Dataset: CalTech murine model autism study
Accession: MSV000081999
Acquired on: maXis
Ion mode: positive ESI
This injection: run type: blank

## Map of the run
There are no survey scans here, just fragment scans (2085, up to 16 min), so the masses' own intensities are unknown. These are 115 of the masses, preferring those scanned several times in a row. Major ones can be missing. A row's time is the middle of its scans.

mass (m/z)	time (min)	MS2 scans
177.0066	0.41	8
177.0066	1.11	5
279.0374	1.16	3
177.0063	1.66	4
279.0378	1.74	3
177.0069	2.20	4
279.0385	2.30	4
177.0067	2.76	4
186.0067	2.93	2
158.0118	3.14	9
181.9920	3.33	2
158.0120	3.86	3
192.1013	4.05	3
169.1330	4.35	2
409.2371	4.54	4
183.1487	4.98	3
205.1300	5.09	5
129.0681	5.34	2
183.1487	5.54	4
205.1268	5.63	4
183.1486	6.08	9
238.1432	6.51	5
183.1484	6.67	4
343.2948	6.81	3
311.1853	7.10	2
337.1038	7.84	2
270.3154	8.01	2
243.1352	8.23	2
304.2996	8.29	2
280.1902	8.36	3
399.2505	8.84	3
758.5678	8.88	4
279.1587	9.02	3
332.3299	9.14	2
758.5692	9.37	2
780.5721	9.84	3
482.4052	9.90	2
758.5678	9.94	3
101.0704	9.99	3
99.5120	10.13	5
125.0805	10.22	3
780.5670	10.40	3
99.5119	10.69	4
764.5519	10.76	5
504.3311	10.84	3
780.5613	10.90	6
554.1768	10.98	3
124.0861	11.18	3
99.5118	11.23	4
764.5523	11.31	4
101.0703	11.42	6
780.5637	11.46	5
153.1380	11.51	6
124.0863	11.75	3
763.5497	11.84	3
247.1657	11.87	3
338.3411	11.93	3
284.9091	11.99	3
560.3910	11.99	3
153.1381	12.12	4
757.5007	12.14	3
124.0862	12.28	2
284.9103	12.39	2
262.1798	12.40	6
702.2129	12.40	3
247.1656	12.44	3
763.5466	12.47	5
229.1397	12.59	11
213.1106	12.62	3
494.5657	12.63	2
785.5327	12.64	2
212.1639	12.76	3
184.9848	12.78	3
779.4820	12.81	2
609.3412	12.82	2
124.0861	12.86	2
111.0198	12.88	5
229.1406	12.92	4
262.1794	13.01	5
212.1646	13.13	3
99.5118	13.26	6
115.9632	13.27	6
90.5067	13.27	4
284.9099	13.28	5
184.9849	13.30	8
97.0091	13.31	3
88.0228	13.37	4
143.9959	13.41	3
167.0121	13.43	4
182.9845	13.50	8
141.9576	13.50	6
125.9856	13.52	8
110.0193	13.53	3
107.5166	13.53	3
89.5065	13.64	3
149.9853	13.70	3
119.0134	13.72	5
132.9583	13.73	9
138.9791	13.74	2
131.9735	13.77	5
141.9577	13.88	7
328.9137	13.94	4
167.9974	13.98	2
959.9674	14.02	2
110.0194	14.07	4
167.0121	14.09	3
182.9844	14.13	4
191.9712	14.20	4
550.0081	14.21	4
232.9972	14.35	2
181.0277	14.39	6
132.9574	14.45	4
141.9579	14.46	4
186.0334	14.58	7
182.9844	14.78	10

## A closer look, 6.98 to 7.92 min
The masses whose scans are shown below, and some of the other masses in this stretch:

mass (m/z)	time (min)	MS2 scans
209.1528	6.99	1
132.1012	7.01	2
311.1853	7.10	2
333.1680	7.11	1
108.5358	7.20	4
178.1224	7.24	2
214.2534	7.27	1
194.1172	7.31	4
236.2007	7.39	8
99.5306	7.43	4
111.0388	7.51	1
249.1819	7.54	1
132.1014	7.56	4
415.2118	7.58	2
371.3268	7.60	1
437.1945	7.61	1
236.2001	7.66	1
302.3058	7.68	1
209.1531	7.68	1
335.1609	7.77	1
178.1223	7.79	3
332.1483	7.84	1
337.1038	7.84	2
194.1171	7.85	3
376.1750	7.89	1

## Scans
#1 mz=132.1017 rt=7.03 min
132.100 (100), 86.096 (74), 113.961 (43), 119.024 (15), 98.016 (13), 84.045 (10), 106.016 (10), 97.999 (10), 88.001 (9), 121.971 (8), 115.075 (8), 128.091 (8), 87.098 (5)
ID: Ion C6H14NO2+, likely [M+H]+ of C6H13NO2; structure open.

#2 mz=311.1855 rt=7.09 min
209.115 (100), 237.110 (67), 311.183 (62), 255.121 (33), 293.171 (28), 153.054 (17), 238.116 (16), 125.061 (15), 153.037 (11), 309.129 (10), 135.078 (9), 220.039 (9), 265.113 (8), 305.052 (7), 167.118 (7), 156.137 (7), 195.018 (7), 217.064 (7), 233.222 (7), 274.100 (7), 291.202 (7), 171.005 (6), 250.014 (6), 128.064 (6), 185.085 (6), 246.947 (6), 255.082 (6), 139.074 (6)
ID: Ion formula probably C17H27O5+. Estimated probability 0.54.
Assigned peaks: 139.074 C8H11O2+ | 153.054 C8H9O3+ | 209.115 C12H17O3+ | 237.110 C13H17O4+ | 255.121 C13H19O5+ | 311.183 precursor

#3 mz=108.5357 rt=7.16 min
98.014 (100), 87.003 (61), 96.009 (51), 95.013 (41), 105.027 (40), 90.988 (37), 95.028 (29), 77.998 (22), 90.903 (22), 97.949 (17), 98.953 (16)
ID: Formula: undetermined. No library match.

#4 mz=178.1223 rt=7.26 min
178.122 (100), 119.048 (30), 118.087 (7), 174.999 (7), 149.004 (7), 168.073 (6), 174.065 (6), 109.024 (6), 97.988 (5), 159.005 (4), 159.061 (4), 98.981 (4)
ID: Ion formula probably C11H16NO+.

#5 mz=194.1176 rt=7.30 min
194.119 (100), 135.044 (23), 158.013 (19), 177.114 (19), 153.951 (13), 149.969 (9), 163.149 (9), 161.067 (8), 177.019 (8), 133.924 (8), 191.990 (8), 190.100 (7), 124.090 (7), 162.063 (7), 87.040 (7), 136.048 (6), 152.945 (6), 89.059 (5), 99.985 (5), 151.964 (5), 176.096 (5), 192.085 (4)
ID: Ion formula probably C11H16NO2+.

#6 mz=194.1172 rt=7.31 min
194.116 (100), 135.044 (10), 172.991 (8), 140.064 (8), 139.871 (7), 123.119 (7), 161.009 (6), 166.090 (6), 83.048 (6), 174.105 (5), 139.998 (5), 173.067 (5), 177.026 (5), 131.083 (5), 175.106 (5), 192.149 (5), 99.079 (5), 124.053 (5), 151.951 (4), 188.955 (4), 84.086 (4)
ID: Ion formula probably C11H16NO2+.

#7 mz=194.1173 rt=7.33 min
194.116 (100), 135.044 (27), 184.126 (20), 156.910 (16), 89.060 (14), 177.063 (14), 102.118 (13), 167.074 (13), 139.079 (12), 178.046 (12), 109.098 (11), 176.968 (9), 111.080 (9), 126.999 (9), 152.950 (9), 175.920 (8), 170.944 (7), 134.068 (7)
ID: Ion formula probably C11H16NO2+.

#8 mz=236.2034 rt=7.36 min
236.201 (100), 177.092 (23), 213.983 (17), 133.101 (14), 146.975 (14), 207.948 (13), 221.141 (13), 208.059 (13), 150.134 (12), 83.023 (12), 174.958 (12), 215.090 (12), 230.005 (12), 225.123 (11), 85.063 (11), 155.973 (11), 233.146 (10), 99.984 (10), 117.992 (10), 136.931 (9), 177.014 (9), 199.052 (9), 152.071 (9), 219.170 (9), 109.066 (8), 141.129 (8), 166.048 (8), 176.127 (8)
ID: Formula: undetermined. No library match.

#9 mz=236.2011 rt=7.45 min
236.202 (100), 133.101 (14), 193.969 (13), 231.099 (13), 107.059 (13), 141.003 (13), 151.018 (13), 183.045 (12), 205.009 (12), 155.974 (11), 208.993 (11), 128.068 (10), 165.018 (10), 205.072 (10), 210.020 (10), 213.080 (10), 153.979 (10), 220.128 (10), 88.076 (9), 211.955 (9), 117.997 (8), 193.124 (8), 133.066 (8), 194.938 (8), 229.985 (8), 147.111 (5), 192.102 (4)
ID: Ion formula probably C15H26NO+. Much of the strong signal is not assigned to this ion.

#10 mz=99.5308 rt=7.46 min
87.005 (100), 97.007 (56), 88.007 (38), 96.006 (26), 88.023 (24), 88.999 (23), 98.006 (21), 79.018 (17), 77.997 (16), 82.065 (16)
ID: Formula: undetermined. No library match.

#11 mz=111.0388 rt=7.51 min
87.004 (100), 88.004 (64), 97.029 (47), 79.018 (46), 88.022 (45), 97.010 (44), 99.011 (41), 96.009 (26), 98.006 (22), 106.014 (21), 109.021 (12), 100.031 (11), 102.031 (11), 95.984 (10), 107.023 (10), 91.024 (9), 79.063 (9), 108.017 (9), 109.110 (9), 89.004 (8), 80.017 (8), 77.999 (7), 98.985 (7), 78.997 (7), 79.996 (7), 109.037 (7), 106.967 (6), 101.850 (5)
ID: Formula: undetermined. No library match.

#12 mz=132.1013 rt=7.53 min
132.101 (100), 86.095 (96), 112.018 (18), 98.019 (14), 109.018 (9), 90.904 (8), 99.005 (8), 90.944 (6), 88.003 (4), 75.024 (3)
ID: Ion C6H14NO2+, likely [M+H]+ of C6H13NO2; structure open. Estimated probability 0.98. Class: Carboxylic acids and derivatives.
Assigned peaks: 86.095 C5H12N+ | 132.101 precursor
Candidates for C6H13NO2 [M+H]+, with the chance of each: Leucine, CC(C)CC(N)C(=O)O: 0.13 | Isoleucine, CCC(C)C(N)C(=O)O: 0.05 | something else: 0.82

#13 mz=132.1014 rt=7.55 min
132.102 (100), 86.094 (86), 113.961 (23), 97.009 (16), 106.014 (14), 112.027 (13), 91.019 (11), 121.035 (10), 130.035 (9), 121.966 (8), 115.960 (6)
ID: Ion formula probably C6H14NO2+. A better scan would help confirm this.

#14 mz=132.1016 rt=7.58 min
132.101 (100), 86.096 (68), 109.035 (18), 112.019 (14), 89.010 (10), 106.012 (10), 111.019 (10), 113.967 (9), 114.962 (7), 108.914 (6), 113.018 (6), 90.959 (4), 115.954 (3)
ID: Ion C6H14NO2+, likely [M+H]+ of C6H13NO2; structure open.

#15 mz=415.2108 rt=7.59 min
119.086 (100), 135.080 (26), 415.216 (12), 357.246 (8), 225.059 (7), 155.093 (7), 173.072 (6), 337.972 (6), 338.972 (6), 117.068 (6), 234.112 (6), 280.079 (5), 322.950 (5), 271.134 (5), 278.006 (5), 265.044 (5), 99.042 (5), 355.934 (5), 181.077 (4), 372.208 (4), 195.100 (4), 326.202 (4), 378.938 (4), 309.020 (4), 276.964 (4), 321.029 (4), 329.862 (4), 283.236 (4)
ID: Ion C24H31O6+, likely [M+H]+ of C24H30O6; structure open. Estimated probability 0.81.
Assigned peaks: 119.086 C9H11+ | 135.080 C9H11O+ | 195.100 C11H15O3+ | 271.134 C17H19O3+

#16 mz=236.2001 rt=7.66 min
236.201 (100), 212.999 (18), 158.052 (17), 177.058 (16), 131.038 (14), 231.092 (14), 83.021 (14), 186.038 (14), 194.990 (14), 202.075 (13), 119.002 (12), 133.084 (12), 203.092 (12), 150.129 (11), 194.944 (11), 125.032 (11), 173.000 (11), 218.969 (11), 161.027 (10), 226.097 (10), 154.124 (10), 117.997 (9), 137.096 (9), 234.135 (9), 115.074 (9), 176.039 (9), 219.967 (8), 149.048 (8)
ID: Formula: undetermined. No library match.

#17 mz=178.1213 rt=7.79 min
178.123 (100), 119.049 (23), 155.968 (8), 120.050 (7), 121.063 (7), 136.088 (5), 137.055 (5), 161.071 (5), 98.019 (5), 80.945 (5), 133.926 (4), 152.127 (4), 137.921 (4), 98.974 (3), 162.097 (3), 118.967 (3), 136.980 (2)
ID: Ion formula probably C11H16NO+. A better scan would help confirm this.

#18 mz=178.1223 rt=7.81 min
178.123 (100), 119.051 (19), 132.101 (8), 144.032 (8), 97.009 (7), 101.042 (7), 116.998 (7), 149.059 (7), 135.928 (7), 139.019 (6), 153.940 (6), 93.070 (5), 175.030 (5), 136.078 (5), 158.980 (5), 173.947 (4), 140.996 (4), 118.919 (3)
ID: Ion formula probably C11H16NO+. A better scan would help confirm this.

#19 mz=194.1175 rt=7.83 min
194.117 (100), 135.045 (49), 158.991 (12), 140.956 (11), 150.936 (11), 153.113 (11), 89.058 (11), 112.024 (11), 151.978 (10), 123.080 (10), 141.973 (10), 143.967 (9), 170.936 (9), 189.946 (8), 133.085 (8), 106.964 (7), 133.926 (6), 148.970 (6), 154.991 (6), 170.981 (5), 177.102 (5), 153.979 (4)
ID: Ion formula probably C11H16NO2+.

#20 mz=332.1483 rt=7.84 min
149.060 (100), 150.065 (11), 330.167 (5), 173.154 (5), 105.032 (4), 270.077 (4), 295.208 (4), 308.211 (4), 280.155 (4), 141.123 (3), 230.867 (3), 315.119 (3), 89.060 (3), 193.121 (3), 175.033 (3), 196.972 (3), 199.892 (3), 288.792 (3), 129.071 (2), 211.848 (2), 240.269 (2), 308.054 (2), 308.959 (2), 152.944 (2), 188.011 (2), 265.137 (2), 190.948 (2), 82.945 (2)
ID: [M+NH4]+ of C18H18O5: Diethylene glycol dibenzoate, O=C(OCCOCCOC(=O)c1ccccc1)c1ccccc1. Estimated probability 0.91. Class: Benzene and substituted derivatives.
Assigned peaks: 105.032 C7H5O+ benzoyl | 149.060 C9H9O2+ (*CCOC(=O)c1ccccc1) | 270.077 C15H12NO4+
Candidates for C18H18O5 [M+NH4]+, with the chance of each: Diethylene glycol dibenzoate, O=C(OCCOCCOC(=O)c1ccccc1)c1ccccc1: 0.91 | something else: 0.09

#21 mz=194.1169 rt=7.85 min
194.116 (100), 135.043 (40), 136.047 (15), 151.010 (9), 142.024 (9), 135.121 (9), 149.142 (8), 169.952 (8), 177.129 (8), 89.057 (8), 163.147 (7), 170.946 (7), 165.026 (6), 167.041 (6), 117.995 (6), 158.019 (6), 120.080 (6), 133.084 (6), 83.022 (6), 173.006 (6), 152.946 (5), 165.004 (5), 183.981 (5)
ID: Ion formula probably C11H16NO2+.

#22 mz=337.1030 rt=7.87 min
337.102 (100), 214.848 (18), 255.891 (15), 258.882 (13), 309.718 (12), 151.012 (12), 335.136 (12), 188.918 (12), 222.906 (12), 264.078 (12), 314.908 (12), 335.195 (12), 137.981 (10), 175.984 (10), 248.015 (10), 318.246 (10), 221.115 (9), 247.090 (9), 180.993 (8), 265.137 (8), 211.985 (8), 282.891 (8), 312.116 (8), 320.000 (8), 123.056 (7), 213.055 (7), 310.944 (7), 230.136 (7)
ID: Comes out with scan 20, and together they fit one molecule, C18H18O5, as [M+NH4]+ there and [M+Na]+ here. That would make the ion C18H18NaO5+.

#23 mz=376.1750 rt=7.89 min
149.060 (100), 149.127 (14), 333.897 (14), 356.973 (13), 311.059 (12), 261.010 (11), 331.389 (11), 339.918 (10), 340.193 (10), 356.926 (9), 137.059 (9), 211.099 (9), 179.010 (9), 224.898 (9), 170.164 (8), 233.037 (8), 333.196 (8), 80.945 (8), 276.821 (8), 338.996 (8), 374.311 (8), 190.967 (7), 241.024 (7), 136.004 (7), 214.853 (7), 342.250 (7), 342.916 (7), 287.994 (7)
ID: Ion formula probably C20H26NO6+. Estimated probability 0.71.
Assigned peaks: 137.059 C8H9O2+ | 149.060 C9H9O2+

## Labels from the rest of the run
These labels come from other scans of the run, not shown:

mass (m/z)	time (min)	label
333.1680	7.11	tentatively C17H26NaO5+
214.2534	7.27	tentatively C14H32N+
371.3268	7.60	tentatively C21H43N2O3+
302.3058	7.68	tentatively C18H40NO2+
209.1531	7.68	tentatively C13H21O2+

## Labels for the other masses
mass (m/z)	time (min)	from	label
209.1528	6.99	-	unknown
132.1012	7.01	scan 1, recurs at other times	probably C6H13NO2 [M+H]+ (perhaps background, or a peak's tail)
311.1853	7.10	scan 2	tentatively C17H27O5+
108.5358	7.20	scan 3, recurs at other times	unknown (perhaps background, or a peak's tail)
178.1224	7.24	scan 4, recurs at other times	tentatively C11H16NO+ (perhaps background, or a peak's tail)
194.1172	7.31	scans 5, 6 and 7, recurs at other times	tentatively C11H16NO2+ (perhaps background, or a peak's tail)
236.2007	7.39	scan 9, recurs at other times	tentatively C15H26NO+ (the spectrum may be mixed) (perhaps background, or a peak's tail)
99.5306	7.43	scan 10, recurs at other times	unknown (perhaps background, or a peak's tail)
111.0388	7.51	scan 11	unknown
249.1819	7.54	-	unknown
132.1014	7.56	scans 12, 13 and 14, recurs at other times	probably C6H13NO2 [M+H]+ (perhaps background, or a peak's tail)
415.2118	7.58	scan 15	probably C24H30O6 [M+H]+
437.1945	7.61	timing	probably [M+Na]+ of the molecule that gives 415.2118 (C24H30O6)
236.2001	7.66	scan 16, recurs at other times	unknown (perhaps background, or a peak's tail)
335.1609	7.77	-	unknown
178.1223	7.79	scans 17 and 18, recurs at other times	tentatively C11H16NO+ (perhaps background, or a peak's tail)
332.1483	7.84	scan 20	Diethylene glycol dibenzoate, C18H18O5 [M+NH4]+, usually a lab contaminant
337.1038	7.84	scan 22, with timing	probably [M+Na]+ of the molecule that gives 332.1483 (Diethylene glycol dibenzoate), usually a lab contaminant
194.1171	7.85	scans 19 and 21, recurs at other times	tentatively C11H16NO2+ (perhaps background, or a peak's tail)
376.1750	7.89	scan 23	tentatively C20H26NO6+

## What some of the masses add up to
- At 7.58 min, 2 masses probably come from one molecule, C24H30O6: 415.2118 [M+H]+ and 437.1945 [M+Na]+.
- At 7.84 min, 2 masses probably come from one molecule, Diethylene glycol dibenzoate (C18H18O5), usually a lab contaminant: 332.1483 [M+NH4]+ and 337.1038 [M+Na]+.